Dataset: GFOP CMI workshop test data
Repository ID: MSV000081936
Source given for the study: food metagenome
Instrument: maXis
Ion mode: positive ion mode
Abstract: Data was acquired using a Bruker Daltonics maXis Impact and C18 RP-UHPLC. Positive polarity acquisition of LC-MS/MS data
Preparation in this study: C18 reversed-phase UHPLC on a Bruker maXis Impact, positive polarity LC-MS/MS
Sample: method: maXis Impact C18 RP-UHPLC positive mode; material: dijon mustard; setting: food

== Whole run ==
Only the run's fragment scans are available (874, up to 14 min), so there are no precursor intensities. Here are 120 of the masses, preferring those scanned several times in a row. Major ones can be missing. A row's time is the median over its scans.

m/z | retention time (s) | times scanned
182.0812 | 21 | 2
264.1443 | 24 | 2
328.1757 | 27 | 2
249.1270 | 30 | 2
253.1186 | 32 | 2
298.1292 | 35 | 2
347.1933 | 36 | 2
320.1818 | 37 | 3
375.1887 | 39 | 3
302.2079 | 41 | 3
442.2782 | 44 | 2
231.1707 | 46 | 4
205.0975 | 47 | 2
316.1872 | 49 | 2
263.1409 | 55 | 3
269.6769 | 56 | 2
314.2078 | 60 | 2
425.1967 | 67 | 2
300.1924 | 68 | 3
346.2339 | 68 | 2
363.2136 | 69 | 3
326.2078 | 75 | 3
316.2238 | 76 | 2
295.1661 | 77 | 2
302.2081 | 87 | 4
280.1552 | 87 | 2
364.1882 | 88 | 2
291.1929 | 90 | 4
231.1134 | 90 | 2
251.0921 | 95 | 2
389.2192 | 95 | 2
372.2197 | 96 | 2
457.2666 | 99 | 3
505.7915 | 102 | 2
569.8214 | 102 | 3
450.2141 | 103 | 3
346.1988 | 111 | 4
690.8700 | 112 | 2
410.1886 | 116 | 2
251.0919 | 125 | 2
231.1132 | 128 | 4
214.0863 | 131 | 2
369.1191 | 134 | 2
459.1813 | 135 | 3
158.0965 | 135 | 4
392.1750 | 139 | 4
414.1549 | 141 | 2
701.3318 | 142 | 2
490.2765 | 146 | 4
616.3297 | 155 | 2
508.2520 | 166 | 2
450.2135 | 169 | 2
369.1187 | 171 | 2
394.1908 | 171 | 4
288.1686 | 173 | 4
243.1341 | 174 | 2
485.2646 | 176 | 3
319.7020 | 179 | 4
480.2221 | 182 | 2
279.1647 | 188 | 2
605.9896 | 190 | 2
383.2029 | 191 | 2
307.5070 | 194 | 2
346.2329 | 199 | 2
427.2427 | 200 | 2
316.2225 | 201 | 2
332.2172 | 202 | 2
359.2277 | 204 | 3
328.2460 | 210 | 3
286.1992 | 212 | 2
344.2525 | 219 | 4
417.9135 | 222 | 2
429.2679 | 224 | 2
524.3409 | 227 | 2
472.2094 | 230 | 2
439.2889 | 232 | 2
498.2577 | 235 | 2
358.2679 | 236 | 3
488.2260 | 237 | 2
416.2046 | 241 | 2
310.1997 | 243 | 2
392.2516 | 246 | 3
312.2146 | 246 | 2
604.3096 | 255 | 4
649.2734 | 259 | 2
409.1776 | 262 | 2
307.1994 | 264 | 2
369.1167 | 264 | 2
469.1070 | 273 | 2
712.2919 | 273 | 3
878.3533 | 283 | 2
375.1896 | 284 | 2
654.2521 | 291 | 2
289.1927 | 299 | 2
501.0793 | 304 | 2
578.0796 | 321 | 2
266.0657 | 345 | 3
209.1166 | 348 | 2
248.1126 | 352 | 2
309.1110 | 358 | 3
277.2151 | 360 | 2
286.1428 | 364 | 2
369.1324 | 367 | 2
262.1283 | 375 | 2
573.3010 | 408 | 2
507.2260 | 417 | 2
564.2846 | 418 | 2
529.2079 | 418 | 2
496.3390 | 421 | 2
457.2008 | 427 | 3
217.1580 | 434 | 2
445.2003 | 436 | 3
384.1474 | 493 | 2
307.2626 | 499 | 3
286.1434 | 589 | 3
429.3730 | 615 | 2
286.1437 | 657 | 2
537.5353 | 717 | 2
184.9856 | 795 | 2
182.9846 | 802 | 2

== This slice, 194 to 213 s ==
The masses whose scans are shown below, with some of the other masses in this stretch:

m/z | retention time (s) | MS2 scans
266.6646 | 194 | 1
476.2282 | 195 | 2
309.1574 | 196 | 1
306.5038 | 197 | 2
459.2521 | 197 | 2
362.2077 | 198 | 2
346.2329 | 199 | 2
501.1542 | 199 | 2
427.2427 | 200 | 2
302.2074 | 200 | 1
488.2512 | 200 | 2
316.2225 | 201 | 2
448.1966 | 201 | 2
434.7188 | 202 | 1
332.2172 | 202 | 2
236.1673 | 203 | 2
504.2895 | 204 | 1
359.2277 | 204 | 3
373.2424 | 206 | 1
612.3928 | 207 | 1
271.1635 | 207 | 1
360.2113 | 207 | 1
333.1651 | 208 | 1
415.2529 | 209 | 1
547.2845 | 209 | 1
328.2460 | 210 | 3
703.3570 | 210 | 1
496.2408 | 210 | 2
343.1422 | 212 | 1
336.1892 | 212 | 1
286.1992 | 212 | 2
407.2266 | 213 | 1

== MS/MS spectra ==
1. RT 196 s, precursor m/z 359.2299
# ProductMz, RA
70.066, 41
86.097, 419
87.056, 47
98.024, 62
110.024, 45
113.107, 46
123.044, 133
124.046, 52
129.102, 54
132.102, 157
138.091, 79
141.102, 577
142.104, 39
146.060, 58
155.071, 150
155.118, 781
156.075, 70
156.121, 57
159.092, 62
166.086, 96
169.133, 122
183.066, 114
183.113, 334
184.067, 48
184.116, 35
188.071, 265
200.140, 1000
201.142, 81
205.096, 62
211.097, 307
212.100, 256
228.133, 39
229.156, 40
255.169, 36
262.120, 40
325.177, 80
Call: Ion C16H31N4O5+, likely [M+H]+ of C16H30N4O5; structure open. Class: Polypeptides.
Peak assignments: 70.066: C4H8N+; 86.097: C5H12N+; 87.056: C3H7N2O+; 98.024: C4H4NO2+; 110.024: C5H4NO2+; 113.107: C6H13N2+; 123.044: C7H7O2+; 129.102: C6H13N2O+; 132.102: C6H14NO2+; 138.091: C8H12NO+; 141.102: C7H13N2O+; 146.060: C9H8NO+; 155.071: C8H11O3+; 155.118: C8H15N2O+; 159.092: C10H11N2+; 166.086: C9H12NO2+; 169.133: C9H17N2O+; 183.113: C9H15N2O2+; 188.071: C11H10NO2+; 200.140: C9H18N3O2+; 211.097: C11H15O4+; 212.100: C9H14N3O3+; 229.156: C11H21N2O3+

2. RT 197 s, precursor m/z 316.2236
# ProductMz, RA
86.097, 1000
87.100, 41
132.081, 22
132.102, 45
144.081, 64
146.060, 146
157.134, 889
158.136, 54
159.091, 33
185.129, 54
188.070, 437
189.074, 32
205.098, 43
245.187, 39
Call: Ion C15H30N3O4+, likely [M+H]+ of C15H29N3O4; structure open.
Peak assignments: 86.097: C5H12N+; 132.102: C6H14NO2+; 144.081: C10H10N+; 146.060: C9H8NO+; 157.134: C8H17N2O+; 185.129: C9H17N2O2+

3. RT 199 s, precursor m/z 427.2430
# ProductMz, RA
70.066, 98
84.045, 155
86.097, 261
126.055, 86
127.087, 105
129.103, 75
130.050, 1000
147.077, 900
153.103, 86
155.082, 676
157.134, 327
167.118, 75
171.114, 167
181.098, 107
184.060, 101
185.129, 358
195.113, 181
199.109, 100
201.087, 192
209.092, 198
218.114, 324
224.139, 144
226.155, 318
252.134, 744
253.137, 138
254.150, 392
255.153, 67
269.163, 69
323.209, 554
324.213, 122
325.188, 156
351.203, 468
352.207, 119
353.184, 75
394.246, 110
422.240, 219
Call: By mass alone: 86.097 C5H12N+, 84.045 C4H6NO+, 70.066 C4H8N+.

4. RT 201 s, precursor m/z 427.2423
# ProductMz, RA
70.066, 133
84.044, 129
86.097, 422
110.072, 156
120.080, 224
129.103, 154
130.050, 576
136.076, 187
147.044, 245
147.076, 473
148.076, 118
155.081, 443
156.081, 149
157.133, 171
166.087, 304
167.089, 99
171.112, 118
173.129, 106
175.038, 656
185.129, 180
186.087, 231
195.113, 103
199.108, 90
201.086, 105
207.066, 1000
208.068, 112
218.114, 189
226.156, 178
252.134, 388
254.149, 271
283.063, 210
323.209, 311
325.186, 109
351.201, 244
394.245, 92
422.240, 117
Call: By mass alone: 86.097 C5H12N+, 70.066 C4H8N+.

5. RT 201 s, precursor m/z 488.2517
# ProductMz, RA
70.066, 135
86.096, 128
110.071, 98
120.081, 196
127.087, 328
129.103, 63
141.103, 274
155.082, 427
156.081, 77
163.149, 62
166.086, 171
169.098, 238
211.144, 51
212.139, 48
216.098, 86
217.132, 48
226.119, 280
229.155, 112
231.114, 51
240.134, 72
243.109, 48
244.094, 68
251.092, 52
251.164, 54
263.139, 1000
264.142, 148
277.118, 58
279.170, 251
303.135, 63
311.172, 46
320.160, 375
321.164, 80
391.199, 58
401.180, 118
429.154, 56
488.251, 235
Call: By mass alone: 163.149 C12H19+, 86.096 C5H12N+, 70.066 C4H8N+.

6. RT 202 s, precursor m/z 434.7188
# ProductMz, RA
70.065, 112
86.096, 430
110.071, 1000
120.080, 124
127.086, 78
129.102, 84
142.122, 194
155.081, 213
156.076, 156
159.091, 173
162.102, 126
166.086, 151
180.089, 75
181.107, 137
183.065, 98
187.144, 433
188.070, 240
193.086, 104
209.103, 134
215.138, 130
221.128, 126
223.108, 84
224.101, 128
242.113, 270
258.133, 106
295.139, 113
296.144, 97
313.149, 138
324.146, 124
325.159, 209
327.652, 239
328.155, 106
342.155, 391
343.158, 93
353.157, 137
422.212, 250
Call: By mass alone: 86.096 C5H12N+, 70.065 C4H8N+.

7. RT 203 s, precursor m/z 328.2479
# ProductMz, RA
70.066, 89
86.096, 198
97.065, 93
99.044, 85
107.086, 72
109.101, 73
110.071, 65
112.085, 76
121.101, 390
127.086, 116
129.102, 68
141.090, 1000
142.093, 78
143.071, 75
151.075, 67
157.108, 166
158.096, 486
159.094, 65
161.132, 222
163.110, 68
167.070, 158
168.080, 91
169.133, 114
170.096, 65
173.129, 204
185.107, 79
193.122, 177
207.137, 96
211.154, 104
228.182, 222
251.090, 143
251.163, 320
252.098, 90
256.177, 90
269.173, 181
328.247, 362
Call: Tentative composition C18H34NO4+. A better scan would help confirm this.
Peak assignments: 70.066: C4H8N+; 86.096: C5H12N+; 97.065: C6H9O+; 99.044: C5H7O2+; 107.086: C8H11+; 109.101: C8H13+; 121.101: C9H13+; 141.090: C8H13O2+; 143.071: C7H11O3+; 151.075: C9H11O2+; 158.096: C11H12N+; 161.132: C12H17+; 163.110: C11H15O+; 167.070: C9H11O3+; 170.096: C12H12N+; 251.163: C15H23O3+; 269.173: C15H25O4+ (C3H9N lost); 328.247: C18H34NO4+ precursor

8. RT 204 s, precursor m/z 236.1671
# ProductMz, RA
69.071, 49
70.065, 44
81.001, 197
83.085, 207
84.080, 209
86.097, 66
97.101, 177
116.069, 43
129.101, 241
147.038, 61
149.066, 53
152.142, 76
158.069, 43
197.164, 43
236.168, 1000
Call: Ion C11H26NO2S+, likely [M+H]+ of C11H25NO2S; structure open. A better scan would help confirm this.
Peak assignments: 69.071: C5H9+; 70.065: C4H8N+; 81.001: CH5O2S+; 83.085: C6H11+; 84.080: C5H10N+; 86.097: C5H12N+; 97.101: C7H13+; 116.069: C5H10NO2+; 152.142: C10H18N+; 236.168: C11H26NO2S+ precursor

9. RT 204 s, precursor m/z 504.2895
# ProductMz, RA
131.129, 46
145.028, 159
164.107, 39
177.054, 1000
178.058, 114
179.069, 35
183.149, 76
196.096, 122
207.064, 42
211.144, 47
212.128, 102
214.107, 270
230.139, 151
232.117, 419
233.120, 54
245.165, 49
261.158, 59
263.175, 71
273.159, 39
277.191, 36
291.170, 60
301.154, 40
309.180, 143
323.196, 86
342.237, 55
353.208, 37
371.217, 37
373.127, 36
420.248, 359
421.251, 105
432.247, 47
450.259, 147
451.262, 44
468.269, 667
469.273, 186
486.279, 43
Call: Losses from the precursor: 2 H2O to 468.269, 3 H2O to 450.259.

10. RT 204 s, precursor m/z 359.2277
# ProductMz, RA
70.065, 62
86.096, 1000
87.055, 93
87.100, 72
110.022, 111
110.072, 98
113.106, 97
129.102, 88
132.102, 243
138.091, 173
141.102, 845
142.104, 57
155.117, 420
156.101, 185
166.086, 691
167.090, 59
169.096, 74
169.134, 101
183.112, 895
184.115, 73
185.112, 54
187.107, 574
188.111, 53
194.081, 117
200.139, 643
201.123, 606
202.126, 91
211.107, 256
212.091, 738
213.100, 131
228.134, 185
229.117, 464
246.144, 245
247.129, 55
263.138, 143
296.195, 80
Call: [M+H]+ of C16H30N4O5; a weak lead is Asn-Ile-Leu, CCC(C)C(NC(=O)C(N)CC(N)=O)C(=O)NC(CC(C)C)C(=O)O or something close to it. Class: Polypeptides.
Peak assignments: 70.065: C4H8N+; 86.096: C5H12N+; 87.055: C3H7N2O+; 110.072: C5H8N3+; 113.106: C6H13N2+; 129.102: C6H13N2O+; 132.102: C6H14NO2+; 138.091: C8H12NO+; 141.102: C7H13N2O+; 155.117: C8H15N2O+; 156.101: C8H14NO2+; 166.086: C9H12NO2+; 169.096: C8H13N2O2+; 169.134: C9H17N2O+; 183.112: C9H15N2O2+; 187.107: C8H15N2O3+; 194.081: C10H12NO3+; 200.139: C9H18N3O2+; 201.123: C9H17N2O3+; 211.107: C10H15N2O3+; 212.091: C10H14NO4+; 228.134: C10H18N3O3+; 229.117: C10H17N2O4+; 246.144: C10H20N3O4+; 247.129: C10H19N2O5+; 263.138: C14H19N2O3+; 296.195: C15H26N3O3+ (CH5NO2 lost)

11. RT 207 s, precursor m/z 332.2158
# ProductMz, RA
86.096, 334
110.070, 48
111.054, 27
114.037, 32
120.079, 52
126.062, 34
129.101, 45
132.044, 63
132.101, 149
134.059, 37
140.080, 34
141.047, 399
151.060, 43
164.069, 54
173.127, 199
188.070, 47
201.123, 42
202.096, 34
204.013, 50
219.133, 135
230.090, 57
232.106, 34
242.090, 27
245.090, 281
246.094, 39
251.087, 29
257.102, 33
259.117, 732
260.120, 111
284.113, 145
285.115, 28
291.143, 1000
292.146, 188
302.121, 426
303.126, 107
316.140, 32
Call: Ion formula C15H30N3O5+; adduct and structure open. A better scan would help confirm this. Some main peaks are unassigned, so the spectrum may be mixed.

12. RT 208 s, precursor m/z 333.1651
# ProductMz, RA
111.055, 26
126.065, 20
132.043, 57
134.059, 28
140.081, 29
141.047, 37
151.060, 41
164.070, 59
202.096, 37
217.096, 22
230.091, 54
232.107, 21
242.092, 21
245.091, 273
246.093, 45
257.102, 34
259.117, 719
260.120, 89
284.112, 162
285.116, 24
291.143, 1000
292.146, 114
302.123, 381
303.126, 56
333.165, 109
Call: Ion C15H21N6O3+, likely [M+H]+ of C15H20N6O3; structure open.
Peak assignments: 132.043: C8H6NO+; 151.060: C6H7N4O+; 164.070: C9H10NO2+; 230.091: C12H12N3O2+; 245.091: C13H13N2O3+ (C2H8N4 lost); 259.117: C13H15N4O2+ (C2H6N2O lost); 284.112: C14H14N5O2+; 291.143: C14H19N4O3+ (CH2N2 lost); 302.123: C14H16N5O3+ (CH5N lost); 333.165: C15H21N6O3+ precursor

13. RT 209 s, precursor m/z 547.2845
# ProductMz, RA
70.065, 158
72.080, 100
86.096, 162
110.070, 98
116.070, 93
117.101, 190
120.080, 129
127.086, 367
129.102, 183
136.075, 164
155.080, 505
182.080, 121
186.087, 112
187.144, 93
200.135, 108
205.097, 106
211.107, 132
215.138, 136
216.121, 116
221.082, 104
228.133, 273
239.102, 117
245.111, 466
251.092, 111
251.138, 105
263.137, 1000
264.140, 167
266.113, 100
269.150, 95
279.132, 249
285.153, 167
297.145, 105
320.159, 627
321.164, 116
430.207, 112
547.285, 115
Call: By mass alone: 117.101 C5H13N2O+, 116.070 C5H10NO2+, 86.096 C5H12N+, 72.080 C4H10N+, 70.065 C4H8N+.

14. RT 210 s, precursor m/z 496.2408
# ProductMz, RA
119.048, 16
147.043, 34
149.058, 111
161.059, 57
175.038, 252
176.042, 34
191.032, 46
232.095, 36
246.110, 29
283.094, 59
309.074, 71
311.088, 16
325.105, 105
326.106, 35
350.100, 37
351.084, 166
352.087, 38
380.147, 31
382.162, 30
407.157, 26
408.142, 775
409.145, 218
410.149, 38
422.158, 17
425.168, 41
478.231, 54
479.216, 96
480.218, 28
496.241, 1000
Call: Ion C27H34N3O6+, likely [M+H]+ of C27H33N3O6; structure open.
Chance of each structure for C27H33N3O6 [M+H]+: COc1ccc2cc1Oc1cc(cc(OC)c1O)C=CC(=O)NCCCCNCCCNC(=O)C=C2: 0.07; COc1cc2cc(OC)c1C=CC(=O)NCCCCNCCCNC(=O)C=Cc1ccc(O)c(c1)O2: 0.04; COc1cc2ccc1Oc1cc(cc(OC)c1O)C=CC(=O)NCCCCNCCCNC(=O)C=C2 (in silico): 0.04; something else: 0.85
Peak assignments: 147.043: C9H7O2+; 149.058: C9H9O2+; 161.059: C10H9O2+; 175.038: C10H7O3+; 191.032: C10H7O4+; 232.095: C13H14NO3+; 309.074: C18H13O5+; 325.105: C19H17O5+; 350.100: C20H16NO5+; 351.084: C20H15O6+; 408.142: C23H22NO6+ (C4H12N2 lost); 425.168: C23H25N2O6+ (C4H9N lost); 478.231: C27H32N3O5+ (H2O lost); 479.216: C27H31N2O6+ (NH3 lost); 496.241: C27H34N3O6+ precursor

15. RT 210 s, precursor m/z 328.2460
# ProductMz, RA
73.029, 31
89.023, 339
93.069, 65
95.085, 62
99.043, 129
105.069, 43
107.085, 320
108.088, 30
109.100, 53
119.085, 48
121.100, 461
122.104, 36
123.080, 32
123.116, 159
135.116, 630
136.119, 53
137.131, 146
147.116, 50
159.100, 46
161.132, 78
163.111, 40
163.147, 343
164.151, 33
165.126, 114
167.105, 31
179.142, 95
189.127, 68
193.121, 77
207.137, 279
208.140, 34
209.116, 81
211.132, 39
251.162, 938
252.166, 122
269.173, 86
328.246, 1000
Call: Tentative composition C18H34NO4+.
Peak assignments: 89.023: C3H5O3+; 93.069: C7H9+; 95.085: C7H11+; 99.043: C5H7O2+; 105.069: C8H9+; 107.085: C8H11+; 109.100: C8H13+; 119.085: C9H11+; 121.100: C9H13+; 123.116: C9H15+; 135.116: C10H15+; 137.131: C10H17+; 147.116: C11H15+; 159.100: C8H15O3+; 161.132: C12H17+; 163.111: C11H15O+; 163.147: C12H19+; 165.126: C11H17O+; 179.142: C12H19O+; 211.132: C12H19O3+; 251.162: C15H23O3+; 269.173: C15H25O4+ (C3H9N lost); 328.246: C18H34NO4+ precursor

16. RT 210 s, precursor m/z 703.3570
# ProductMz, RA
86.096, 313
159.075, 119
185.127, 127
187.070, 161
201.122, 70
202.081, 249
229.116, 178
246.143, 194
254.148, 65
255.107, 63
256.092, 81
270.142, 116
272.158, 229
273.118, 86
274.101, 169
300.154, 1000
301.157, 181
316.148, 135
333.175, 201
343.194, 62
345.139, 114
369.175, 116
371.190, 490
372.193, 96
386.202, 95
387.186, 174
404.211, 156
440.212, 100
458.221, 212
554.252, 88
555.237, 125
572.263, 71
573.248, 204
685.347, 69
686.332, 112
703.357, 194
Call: Candidate ion formulas, none certain: C35H51N4O11+, score 0.21; C40H51N2O9+, score 0.19. Losses from the precursor: NH3 to 686.332. By mass alone: 86.096 C5H12N+.

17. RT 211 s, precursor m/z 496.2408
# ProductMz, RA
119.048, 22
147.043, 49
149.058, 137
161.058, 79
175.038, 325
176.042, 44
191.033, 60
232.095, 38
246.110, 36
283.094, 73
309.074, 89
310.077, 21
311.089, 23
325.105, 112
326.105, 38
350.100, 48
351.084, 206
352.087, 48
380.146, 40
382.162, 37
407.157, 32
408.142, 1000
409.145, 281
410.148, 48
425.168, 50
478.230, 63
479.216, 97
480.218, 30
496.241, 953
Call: Ion C27H34N3O6+, likely [M+H]+ of C27H33N3O6; structure open.
Chance of each structure for C27H33N3O6 [M+H]+: COc1ccc2cc1Oc1cc(cc(OC)c1O)C=CC(=O)NCCCCNCCCNC(=O)C=C2: 0.07; COc1cc2cc(OC)c1C=CC(=O)NCCCCNCCCNC(=O)C=Cc1ccc(O)c(c1)O2: 0.04; COc1cc2ccc1Oc1cc(cc(OC)c1O)C=CC(=O)NCCCCNCCCNC(=O)C=C2 (in silico): 0.04; something else: 0.85
Peak assignments: 147.043: C9H7O2+; 149.058: C9H9O2+; 161.058: C10H9O2+; 175.038: C10H7O3+; 191.033: C10H7O4+; 309.074: C18H13O5+; 325.105: C19H17O5+; 350.100: C20H16NO5+; 351.084: C20H15O6+; 380.146: C22H22NO5+; 408.142: C23H22NO6+ (C4H12N2 lost); 425.168: C23H25N2O6+ (C4H9N lost); 478.230: C27H32N3O5+ (H2O lost); 479.216: C27H31N2O6+ (NH3 lost); 496.241: C27H34N3O6+ precursor

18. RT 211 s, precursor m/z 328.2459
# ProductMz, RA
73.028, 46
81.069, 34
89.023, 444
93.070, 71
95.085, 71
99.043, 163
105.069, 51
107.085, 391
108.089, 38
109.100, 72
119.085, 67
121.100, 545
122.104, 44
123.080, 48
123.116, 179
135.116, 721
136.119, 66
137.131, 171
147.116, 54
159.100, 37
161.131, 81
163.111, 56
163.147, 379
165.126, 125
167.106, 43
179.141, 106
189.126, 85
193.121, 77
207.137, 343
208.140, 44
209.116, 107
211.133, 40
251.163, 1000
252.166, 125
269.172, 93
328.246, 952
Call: Tentative composition C18H34NO4+.
Peak assignments: 73.028: C3H5O2+; 89.023: C3H5O3+; 93.070: C7H9+; 95.085: C7H11+; 99.043: C5H7O2+; 105.069: C8H9+; 107.085: C8H11+; 109.100: C8H13+; 119.085: C9H11+; 121.100: C9H13+; 123.080: C8H11O+; 123.116: C9H15+; 135.116: C10H15+; 137.131: C10H17+; 147.116: C11H15+; 161.131: C12H17+; 163.111: C11H15O+; 163.147: C12H19+; 165.126: C11H17O+; 167.106: C10H15O2+; 179.141: C12H19O+; 211.133: C12H19O3+; 251.163: C15H23O3+; 269.172: C15H25O4+ (C3H9N lost); 328.246: C18H34NO4+ precursor

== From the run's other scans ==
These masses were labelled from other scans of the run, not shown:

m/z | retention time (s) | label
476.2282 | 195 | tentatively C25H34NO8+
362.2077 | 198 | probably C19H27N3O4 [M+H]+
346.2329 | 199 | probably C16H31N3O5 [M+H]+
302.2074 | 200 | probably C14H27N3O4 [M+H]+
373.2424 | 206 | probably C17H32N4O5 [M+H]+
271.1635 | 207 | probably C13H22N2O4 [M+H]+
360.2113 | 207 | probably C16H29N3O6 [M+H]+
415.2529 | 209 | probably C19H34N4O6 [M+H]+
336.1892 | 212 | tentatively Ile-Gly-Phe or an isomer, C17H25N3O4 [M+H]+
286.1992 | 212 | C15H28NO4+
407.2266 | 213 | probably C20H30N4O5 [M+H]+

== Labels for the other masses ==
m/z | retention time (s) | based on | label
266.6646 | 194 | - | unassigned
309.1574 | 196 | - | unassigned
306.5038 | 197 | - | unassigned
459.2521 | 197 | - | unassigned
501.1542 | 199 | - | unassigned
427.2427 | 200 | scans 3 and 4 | unassigned
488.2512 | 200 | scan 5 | unassigned
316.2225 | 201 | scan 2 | probably C15H29N3O4 [M+H]+
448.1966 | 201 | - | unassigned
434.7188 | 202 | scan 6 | unassigned
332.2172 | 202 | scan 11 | probably C15H30N3O5+ (the spectrum may be mixed)
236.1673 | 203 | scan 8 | probably C11H25NO2S [M+H]+
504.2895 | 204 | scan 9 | unassigned
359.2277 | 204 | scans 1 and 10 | tentatively Asn-Ile-Leu or an isomer, C16H30N4O5 [M+H]+
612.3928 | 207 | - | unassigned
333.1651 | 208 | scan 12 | probably C15H20N6O3 [M+H]+
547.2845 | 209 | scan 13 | unassigned
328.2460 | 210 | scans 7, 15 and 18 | tentatively C18H34NO4+
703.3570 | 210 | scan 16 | unassigned
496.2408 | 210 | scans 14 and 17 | probably C27H33N3O6 [M+H]+
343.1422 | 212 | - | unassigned